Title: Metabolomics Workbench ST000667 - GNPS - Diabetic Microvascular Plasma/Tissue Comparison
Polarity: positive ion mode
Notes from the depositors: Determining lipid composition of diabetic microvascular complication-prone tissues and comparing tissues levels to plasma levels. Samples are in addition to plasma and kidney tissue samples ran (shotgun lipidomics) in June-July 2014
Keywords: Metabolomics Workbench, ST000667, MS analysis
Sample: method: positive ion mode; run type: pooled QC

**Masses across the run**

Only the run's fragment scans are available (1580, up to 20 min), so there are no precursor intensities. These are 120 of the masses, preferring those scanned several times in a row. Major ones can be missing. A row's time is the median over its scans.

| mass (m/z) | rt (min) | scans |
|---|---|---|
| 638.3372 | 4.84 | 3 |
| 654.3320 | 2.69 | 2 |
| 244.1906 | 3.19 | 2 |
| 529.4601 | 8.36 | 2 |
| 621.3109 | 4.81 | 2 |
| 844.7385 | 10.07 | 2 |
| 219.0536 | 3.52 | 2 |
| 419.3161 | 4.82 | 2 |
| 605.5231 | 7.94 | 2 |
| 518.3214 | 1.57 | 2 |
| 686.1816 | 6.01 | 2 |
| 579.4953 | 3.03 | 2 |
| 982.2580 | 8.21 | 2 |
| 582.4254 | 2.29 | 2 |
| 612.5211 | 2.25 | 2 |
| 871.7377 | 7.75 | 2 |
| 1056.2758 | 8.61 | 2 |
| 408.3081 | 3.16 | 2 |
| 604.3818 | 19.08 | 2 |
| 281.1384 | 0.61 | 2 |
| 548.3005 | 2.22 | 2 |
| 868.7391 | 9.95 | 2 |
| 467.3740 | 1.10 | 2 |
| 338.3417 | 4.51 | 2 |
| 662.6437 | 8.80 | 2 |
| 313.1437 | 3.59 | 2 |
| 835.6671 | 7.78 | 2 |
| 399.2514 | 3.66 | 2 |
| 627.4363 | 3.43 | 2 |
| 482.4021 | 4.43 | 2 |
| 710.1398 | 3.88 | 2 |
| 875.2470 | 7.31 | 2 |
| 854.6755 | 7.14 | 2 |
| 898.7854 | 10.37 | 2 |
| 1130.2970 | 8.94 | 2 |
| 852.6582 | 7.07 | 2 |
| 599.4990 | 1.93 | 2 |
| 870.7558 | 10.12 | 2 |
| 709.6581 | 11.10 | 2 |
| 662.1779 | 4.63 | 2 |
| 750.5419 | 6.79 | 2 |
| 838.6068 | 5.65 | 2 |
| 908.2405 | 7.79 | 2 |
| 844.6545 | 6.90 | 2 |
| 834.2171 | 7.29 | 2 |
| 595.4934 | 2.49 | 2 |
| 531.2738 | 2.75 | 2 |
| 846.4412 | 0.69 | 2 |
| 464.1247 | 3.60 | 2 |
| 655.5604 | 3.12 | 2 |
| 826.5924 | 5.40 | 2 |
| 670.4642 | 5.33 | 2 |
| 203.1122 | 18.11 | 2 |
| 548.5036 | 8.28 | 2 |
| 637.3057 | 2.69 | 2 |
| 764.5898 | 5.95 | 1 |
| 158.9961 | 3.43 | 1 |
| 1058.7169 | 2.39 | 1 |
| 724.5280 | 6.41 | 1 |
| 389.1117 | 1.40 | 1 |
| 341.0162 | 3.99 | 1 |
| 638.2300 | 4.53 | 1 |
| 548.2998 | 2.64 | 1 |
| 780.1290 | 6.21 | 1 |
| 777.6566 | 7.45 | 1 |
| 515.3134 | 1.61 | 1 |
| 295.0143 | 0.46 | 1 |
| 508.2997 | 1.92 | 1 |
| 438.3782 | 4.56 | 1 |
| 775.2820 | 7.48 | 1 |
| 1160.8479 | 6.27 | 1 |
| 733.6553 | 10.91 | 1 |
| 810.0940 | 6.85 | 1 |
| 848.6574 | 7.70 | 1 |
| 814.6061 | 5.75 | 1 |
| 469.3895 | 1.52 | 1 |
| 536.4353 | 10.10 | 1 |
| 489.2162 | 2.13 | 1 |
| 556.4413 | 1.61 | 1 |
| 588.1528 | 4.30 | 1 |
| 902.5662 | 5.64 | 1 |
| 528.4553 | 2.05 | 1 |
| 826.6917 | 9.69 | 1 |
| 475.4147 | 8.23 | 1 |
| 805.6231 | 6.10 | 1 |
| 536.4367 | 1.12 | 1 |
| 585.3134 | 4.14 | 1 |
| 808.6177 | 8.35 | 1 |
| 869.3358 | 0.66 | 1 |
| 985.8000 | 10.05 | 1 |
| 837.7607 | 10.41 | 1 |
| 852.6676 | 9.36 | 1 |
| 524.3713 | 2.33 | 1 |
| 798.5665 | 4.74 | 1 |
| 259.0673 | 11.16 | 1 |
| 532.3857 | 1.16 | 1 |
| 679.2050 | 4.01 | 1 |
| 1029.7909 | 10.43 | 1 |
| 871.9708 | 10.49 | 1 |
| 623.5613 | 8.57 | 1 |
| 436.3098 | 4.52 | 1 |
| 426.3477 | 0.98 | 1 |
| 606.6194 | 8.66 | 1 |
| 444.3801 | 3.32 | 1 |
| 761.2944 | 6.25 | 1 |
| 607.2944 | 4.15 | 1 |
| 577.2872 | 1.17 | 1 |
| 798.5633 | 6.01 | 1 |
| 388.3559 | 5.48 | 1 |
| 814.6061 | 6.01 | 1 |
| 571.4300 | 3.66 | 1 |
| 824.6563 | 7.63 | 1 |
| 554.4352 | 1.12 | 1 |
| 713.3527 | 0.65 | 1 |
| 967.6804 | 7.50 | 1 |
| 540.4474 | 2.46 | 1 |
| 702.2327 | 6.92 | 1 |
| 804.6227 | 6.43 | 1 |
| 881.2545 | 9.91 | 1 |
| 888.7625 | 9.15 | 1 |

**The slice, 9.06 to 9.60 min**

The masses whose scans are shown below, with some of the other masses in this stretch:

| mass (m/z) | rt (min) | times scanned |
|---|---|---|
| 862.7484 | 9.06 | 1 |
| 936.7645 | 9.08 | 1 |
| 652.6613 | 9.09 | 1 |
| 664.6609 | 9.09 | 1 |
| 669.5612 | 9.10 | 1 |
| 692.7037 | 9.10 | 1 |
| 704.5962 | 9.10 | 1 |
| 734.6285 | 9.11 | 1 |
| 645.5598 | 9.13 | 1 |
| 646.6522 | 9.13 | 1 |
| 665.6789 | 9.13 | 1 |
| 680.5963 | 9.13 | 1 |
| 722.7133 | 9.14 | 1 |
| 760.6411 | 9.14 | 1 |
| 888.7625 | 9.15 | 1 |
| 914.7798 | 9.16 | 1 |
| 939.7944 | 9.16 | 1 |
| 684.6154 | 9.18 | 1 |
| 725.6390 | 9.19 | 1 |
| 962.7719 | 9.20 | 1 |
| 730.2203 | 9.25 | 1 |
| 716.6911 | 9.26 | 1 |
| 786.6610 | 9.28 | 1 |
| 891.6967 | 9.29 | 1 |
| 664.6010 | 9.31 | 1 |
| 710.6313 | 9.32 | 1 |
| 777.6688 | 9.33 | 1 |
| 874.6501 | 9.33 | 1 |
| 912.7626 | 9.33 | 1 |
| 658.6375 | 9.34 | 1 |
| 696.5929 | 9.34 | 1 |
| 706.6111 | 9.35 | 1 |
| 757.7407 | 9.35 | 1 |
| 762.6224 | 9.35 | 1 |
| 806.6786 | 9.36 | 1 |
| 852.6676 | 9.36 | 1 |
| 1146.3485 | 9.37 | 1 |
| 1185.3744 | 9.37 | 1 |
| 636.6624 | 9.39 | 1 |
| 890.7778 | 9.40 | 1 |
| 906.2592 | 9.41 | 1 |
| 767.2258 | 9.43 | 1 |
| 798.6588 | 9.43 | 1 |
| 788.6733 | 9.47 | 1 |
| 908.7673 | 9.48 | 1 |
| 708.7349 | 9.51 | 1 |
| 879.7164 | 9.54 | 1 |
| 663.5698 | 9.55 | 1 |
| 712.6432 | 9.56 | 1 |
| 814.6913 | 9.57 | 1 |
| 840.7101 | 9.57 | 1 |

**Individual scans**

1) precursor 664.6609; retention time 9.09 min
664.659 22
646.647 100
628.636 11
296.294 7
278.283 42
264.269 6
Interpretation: Ion C43H86NO3+, likely [M+H]+ of C43H85NO3; structure open. Confidence 0.99.
Peak formulas, by exact mass:
  664.659 precursor
  646.647 C43H84NO2+ (loss of H2O)
  628.636 C43H82NO+ (loss of 2 H2O)
  296.294 C19H38NO+
  278.283 C19H36N+
  264.269 C18H34N+

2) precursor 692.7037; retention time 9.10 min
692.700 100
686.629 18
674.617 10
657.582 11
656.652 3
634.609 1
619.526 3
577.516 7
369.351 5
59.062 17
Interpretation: Reads as inorganic or metal-containing ion. This scan alone may not settle the call. Confidence 0.78.

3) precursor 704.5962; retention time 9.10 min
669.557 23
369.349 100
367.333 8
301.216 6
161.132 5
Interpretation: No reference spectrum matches. Formula: undetermined. Precursor loses H2O + NH3 to 669.557. Low-mass fragments fit 161.132 C12H17+.

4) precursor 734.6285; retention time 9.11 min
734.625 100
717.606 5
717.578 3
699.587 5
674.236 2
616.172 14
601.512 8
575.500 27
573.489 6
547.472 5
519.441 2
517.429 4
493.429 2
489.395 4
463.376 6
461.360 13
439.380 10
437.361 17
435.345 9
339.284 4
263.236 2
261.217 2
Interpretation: Level 3: TG 42:3 | C45H80O6 | [M+NH4]+.
Peak formulas, by exact mass:
  734.625 precursor
  717.606 C45H81O6+ (loss of NH3)
  575.500 C37H67O4+ (loss of C8H17NO2)
  573.489 C37H65O4+ (loss of C8H19NO2)
  547.472 C35H63O4+ (loss of C10H21NO2)
  519.441 C33H59O4+
  517.429 C33H57O4+
  493.429 C31H57O4+
  489.395 C31H53O4+
  463.376 C29H51O4+
  461.360 C29H49O4+
  439.380 C27H51O4+
  437.361 C27H49O4+
  435.345 C27H47O4+
  263.236 C18H31O+

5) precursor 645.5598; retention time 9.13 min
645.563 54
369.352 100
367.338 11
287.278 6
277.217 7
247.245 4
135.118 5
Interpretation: Tentatively the lipid CE 18:4 (C45H72O2, [M+H]+). Confidence 0.60.
Peak formulas, by exact mass:
  645.563 precursor
  369.352 C27H45+
  367.338 C27H43+
  277.217 C18H29O2+
  135.118 C10H15+

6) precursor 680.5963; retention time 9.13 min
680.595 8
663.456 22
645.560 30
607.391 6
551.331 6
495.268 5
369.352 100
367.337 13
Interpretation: Ion C45H78NO3+, likely [M+NH4]+ of C45H74O3; structure open. Confidence 0.99. Class: Steroids and steroid derivatives.
Peak formulas, by exact mass:
  680.595 precursor
  645.560 C45H73O2+ (loss of H2O + NH3)
  369.352 C27H45+
  367.337 C27H43+

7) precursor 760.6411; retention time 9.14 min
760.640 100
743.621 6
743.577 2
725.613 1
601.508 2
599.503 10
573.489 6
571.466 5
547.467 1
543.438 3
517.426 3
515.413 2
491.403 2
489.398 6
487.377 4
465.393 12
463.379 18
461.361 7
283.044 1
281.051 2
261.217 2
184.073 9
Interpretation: [M+NH4]+ of TG 44:4, C47H82O6 (rule-based lipid annotation).
Peak formulas, by exact mass:
  760.640 precursor
  743.621 C47H83O6+ (loss of NH3)
  725.613 C47H81O5+ (loss of H2O + NH3)
  599.503 C39H67O4+ (loss of C8H19NO2)
  573.489 C37H65O4+ (loss of C10H21NO2)
  543.438 C35H59O4+
  517.426 C33H57O4+
  515.413 C33H55O4+
  487.377 C31H51O4+
  465.393 C29H53O4+
  463.379 C29H51O4+
  461.361 C29H49O4+

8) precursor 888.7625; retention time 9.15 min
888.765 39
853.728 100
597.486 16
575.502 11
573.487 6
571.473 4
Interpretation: Ion C55H102NO7+, likely [M+NH4]+ of C55H98O7; structure open. Confidence 0.99.
Peak formulas, by exact mass:
  888.765 precursor
  853.728 C55H97O6+ (loss of H2O + NH3)
  575.502 C37H67O4+
  573.487 C37H65O4+
  571.473 C37H63O4+

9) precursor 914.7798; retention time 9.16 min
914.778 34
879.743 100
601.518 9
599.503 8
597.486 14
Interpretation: Tentative composition C57H104NO7+.
Peak formulas, by exact mass:
  914.778 precursor
  879.743 C57H99O6+ (loss of H2O + NH3)
  601.518 C39H69O4+
  599.503 C39H67O4+
  597.486 C39H65O4+

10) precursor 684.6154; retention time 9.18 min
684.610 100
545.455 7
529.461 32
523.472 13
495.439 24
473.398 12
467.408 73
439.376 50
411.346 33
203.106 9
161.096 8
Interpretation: Lipid: TG 38:0 (C41H78O6, [M+NH4]+). Only the total of carbons and double bonds is known.
Peak formulas, by exact mass:
  684.610 precursor
  523.472 C33H63O4+ (loss of C8H19NO2)
  495.439 C31H59O4+ (loss of C10H23NO2)
  467.408 C29H55O4+
  439.376 C27H51O4+
  411.346 C25H47O4+
  203.106 C13H15O2+
  161.096 C11H13O+

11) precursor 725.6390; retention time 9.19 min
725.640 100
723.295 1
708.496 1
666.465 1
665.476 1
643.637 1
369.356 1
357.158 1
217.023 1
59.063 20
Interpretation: The ion is C43H85N2O6+. Another ion of the same compound would help confirm this.

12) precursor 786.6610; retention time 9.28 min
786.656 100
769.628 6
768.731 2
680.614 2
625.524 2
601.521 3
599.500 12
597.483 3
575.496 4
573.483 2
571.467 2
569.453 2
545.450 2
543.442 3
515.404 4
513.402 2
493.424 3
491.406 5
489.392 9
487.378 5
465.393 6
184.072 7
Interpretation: triacylglycerol; TG 46:5; C49H84O6; [M+NH4]+. Only the total of carbons and double bonds is known.
Peak formulas, by exact mass:
  786.656 precursor
  680.614 C46H80O3+•
  625.524 C41H69O4+ (loss of C8H19NO2)
  601.521 C39H69O4+ (loss of C10H19NO2)
  599.500 C39H67O4+ (loss of C10H21NO2)
  543.442 C35H59O4+
  493.424 C31H57O4+
  489.392 C31H53O4+
  487.378 C31H51O4+
  465.393 C29H53O4+

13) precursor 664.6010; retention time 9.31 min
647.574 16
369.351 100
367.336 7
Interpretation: [M+NH4]+ of CE 18:3, C45H74O2 (rule-based lipid annotation). The chain is known only by its carbons and double bonds.
Peak formulas, by exact mass:
  647.574 C45H75O2+ (loss of NH3)
  369.351 C27H45+
  367.336 C27H43+

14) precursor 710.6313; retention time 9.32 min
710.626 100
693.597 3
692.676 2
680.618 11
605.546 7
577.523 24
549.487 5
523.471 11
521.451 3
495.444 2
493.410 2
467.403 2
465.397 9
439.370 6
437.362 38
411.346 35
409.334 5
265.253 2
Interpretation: The ion is C43H84NO6+. Confidence 1.00. Class: Glycerolipids.
Peak formulas, by exact mass:
  710.626 precursor
  680.618 C42H82NO5+ (loss of CH2O)
  549.487 C35H65O4+ (loss of C8H19NO2)
  523.471 C33H63O4+ (loss of C10H21NO2)
  495.444 C31H59O4+
  465.397 C29H53O4+
  437.362 C27H49O4+
  411.346 C25H47O4+
  409.334 C25H45O4+
  265.253 C18H33O+

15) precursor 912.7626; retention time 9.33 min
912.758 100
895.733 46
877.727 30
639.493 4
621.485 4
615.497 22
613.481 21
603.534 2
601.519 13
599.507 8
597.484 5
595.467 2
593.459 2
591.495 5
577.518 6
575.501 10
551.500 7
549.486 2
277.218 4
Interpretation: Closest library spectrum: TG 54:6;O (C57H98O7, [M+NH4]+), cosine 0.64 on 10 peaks; too weak to name it. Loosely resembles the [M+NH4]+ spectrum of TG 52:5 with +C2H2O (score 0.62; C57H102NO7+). Formula: undetermined. Precursor loses H2O + NH3 to 877.727.

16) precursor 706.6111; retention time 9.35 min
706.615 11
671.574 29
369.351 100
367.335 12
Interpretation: [M+NH4]+ of CE 20:4;O, C47H76O3. Confidence 0.99.
Peak formulas, by exact mass:
  706.615 precursor
  671.574 C47H75O2+ (loss of H2O + NH3)
  369.351 C27H45+
  367.335 C27H43+

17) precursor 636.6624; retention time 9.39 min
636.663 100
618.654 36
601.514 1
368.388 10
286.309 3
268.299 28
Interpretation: [M+H]+ of C42H85NO2; a weak lead is N-[(2S,3R)-3-hydroxyoctadecan-2-yl]tetracosanamide, CCCCCCCCCCCCCCCCCCCCCCCC(=O)NC(C)C(O)CCCCCCCCCCCCCCC or something close to it. Confidence 0.53.
Peak formulas, by exact mass:
  636.663 precursor
  618.654 C42H84NO+ (loss of H2O)
  368.388 C24H50NO+
  268.299 C18H38N+

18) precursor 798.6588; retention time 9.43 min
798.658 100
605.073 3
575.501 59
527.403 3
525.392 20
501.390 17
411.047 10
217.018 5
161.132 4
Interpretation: Tentative composition C48H89NNaO6+. Another ion of the same compound would help confirm this. Confidence 0.67.
Peak formulas, by exact mass:
  798.658 precursor
  525.392 C32H54NaO4+
  501.390 C30H54NaO4+
  161.132 C12H17+

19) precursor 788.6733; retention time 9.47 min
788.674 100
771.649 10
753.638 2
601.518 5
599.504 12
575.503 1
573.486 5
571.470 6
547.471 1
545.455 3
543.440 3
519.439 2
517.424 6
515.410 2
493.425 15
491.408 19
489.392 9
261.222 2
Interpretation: triacylglycerol; TG 46:4; C49H86O6; [M+NH4]+. Sum composition; the individual chains are not resolved.
Peak formulas, by exact mass:
  788.674 precursor
  771.649 C49H87O6+ (loss of NH3)
  753.638 C49H85O5+ (loss of H2O + NH3)
  601.518 C39H69O4+ (loss of C10H21NO2)
  599.504 C39H67O4+ (loss of C10H23NO2)
  575.503 C37H67O4+
  573.486 C37H65O4+
  571.470 C37H63O4+
  547.471 C35H63O4+
  545.455 C35H61O4+
  543.440 C35H59O4+
  519.439 C33H59O4+
  517.424 C33H57O4+
  515.410 C33H55O4+
  493.425 C31H57O4+
  491.408 C31H55O4+
  489.392 C31H53O4+
  261.222 C18H29O+

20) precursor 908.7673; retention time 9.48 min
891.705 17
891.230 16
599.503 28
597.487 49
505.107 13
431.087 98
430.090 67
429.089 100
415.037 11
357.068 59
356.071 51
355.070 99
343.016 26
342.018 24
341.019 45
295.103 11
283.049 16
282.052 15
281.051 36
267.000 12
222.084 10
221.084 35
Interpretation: The ion is best explained as C58H102NO6+.
Peak formulas, by exact mass:
  599.503 C39H67O4+
  597.487 C39H65O4+
  221.084 C15H11NO+•

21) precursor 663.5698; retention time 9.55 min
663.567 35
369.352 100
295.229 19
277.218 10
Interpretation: Ion C45H75O3+, likely [M+H]+ of C45H74O3; structure open. Confidence 1.00. Class: Steroids and steroid derivatives.
Peak formulas, by exact mass:
  663.567 precursor
  369.352 C27H45+
  277.218 C18H29O2+
Ranked candidates for C45H74O3 [M+H]+:
  CCCCCc1oc(CCCCCCC(=O)OC2CCC3(C)C(=CCC4C3CCC3(C)C(C(C)CCCC(C)C)CCC43)C2)c(C)c1C (14%)
  other (86%)

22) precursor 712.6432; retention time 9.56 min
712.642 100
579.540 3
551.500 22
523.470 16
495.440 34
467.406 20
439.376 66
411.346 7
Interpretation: [M+NH4]+ of TG 40:0, C43H82O6 (rule-based lipid annotation). Sum composition; the individual chains are not resolved.
Peak formulas, by exact mass:
  712.642 precursor
  551.500 C35H67O4+ (loss of C8H19NO2)
  523.470 C33H63O4+ (loss of C10H23NO2)
  495.440 C31H59O4+
  439.376 C27H51O4+
  411.346 C25H47O4+

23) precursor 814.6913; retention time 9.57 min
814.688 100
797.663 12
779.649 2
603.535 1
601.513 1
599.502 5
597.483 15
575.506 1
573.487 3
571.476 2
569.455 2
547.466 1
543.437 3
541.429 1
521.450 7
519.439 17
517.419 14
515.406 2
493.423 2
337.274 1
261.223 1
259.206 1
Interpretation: Lipid: TG 48:5 (C51H88O6, [M+NH4]+).
Peak formulas, by exact mass:
  814.688 precursor
  797.663 C51H89O6+ (loss of NH3)
  603.535 C39H71O4+
  599.502 C39H67O4+
  575.506 C37H67O4+
  573.487 C37H65O4+
  571.476 C37H63O4+
  569.455 C37H61O4+
  541.429 C35H57O4+
  519.439 C33H59O4+
  493.423 C31H57O4+
  337.274 C21H37O3+
  261.223 C18H29O+
  259.206 C18H27O+

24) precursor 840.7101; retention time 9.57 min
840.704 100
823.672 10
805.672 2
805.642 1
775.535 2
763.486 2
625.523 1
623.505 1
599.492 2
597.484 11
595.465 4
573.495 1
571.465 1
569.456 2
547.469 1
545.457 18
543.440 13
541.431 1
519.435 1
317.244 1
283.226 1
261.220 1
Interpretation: The ion is C53H94NO6+. Confidence 0.95. Class: Glycerolipids.
Peak formulas, by exact mass:
  840.704 precursor
  805.672 C53H89O5+ (loss of H2O + NH3)
  625.523 C41H69O4+
  623.505 C41H67O4+
  599.492 C38H65NO4+•
  569.456 C37H61O4+
  547.469 C35H63O4+
  545.457 C35H61O4+
  543.440 C35H59O4+
  283.226 C17H31O3+
  261.220 C18H29O+

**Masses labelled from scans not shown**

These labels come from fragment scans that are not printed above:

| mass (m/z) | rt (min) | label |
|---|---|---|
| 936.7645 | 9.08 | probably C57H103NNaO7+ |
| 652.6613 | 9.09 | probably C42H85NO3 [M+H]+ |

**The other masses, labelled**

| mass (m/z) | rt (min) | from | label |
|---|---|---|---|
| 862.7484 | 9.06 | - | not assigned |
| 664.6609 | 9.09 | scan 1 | probably C43H85NO3 [M+H]+ |
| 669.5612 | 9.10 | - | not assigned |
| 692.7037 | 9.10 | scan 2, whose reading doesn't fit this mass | not assigned |
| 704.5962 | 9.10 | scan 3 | not assigned |
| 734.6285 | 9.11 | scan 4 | TG 42:3, C45H80O6 [M+NH4]+ |
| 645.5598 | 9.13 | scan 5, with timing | tentatively CE 18:4, C45H72O2 [M+H]+, though it may just be [M+H-H2O]+ of the molecule that gives 680.5963 (C45H74O3) |
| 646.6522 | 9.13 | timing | probably [M+H-H2O]+ of the molecule that gives 664.6609 (C43H85NO3) |
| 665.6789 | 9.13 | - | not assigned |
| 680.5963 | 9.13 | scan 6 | probably C45H74O3 [M+NH4]+ |
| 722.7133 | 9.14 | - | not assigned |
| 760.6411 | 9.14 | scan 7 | TG 44:4, C47H82O6 [M+NH4]+ |
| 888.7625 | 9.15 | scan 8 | probably C55H98O7 [M+NH4]+ |
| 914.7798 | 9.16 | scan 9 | tentatively C57H104NO7+ |
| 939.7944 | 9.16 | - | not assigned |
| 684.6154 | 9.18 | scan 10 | TG 38:0, C41H78O6 [M+NH4]+ |
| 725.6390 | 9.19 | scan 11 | probably C43H85N2O6+ |
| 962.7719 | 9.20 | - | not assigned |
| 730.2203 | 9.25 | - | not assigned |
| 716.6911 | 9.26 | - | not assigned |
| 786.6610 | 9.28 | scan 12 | TG 46:5, C49H84O6 [M+NH4]+ |
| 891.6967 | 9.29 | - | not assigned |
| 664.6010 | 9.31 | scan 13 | CE 18:3, C45H74O2 [M+NH4]+ |
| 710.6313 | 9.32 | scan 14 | C43H84NO6+ |
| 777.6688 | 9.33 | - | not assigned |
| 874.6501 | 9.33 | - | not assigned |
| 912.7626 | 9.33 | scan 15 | not assigned |
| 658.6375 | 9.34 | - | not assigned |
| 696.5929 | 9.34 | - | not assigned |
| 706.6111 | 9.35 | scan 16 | CE 20:4;O, C47H76O3 [M+NH4]+ |
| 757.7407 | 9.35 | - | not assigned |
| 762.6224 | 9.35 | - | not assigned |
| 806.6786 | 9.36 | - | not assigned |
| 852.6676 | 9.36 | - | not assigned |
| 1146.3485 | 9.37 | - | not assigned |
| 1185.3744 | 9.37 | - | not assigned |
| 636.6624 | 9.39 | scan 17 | tentatively N-[(2S,3R)-3-hydroxyoctadecan-2-yl]tetracosanamide or an isomer, C42H85NO2 [M+H]+ |
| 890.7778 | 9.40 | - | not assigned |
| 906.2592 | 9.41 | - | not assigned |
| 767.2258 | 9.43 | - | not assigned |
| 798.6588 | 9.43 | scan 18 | tentatively C48H89NNaO6+ |
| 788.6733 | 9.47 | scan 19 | TG 46:4, C49H86O6 [M+NH4]+ |
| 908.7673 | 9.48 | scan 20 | C58H102NO6+ |
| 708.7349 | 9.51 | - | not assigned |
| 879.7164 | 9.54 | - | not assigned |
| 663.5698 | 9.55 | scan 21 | probably C45H74O3 [M+H]+ |
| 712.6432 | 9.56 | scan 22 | TG 40:0, C43H82O6 [M+NH4]+ |
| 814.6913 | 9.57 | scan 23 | TG 48:5, C51H88O6 [M+NH4]+ |
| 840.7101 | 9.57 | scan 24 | C53H94NO6+ |

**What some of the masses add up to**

- At 9.09 min, 2 masses probably come from one molecule, C43H85NO3: 664.6609 [M+H]+ and 646.6522 [M+H-H2O]+.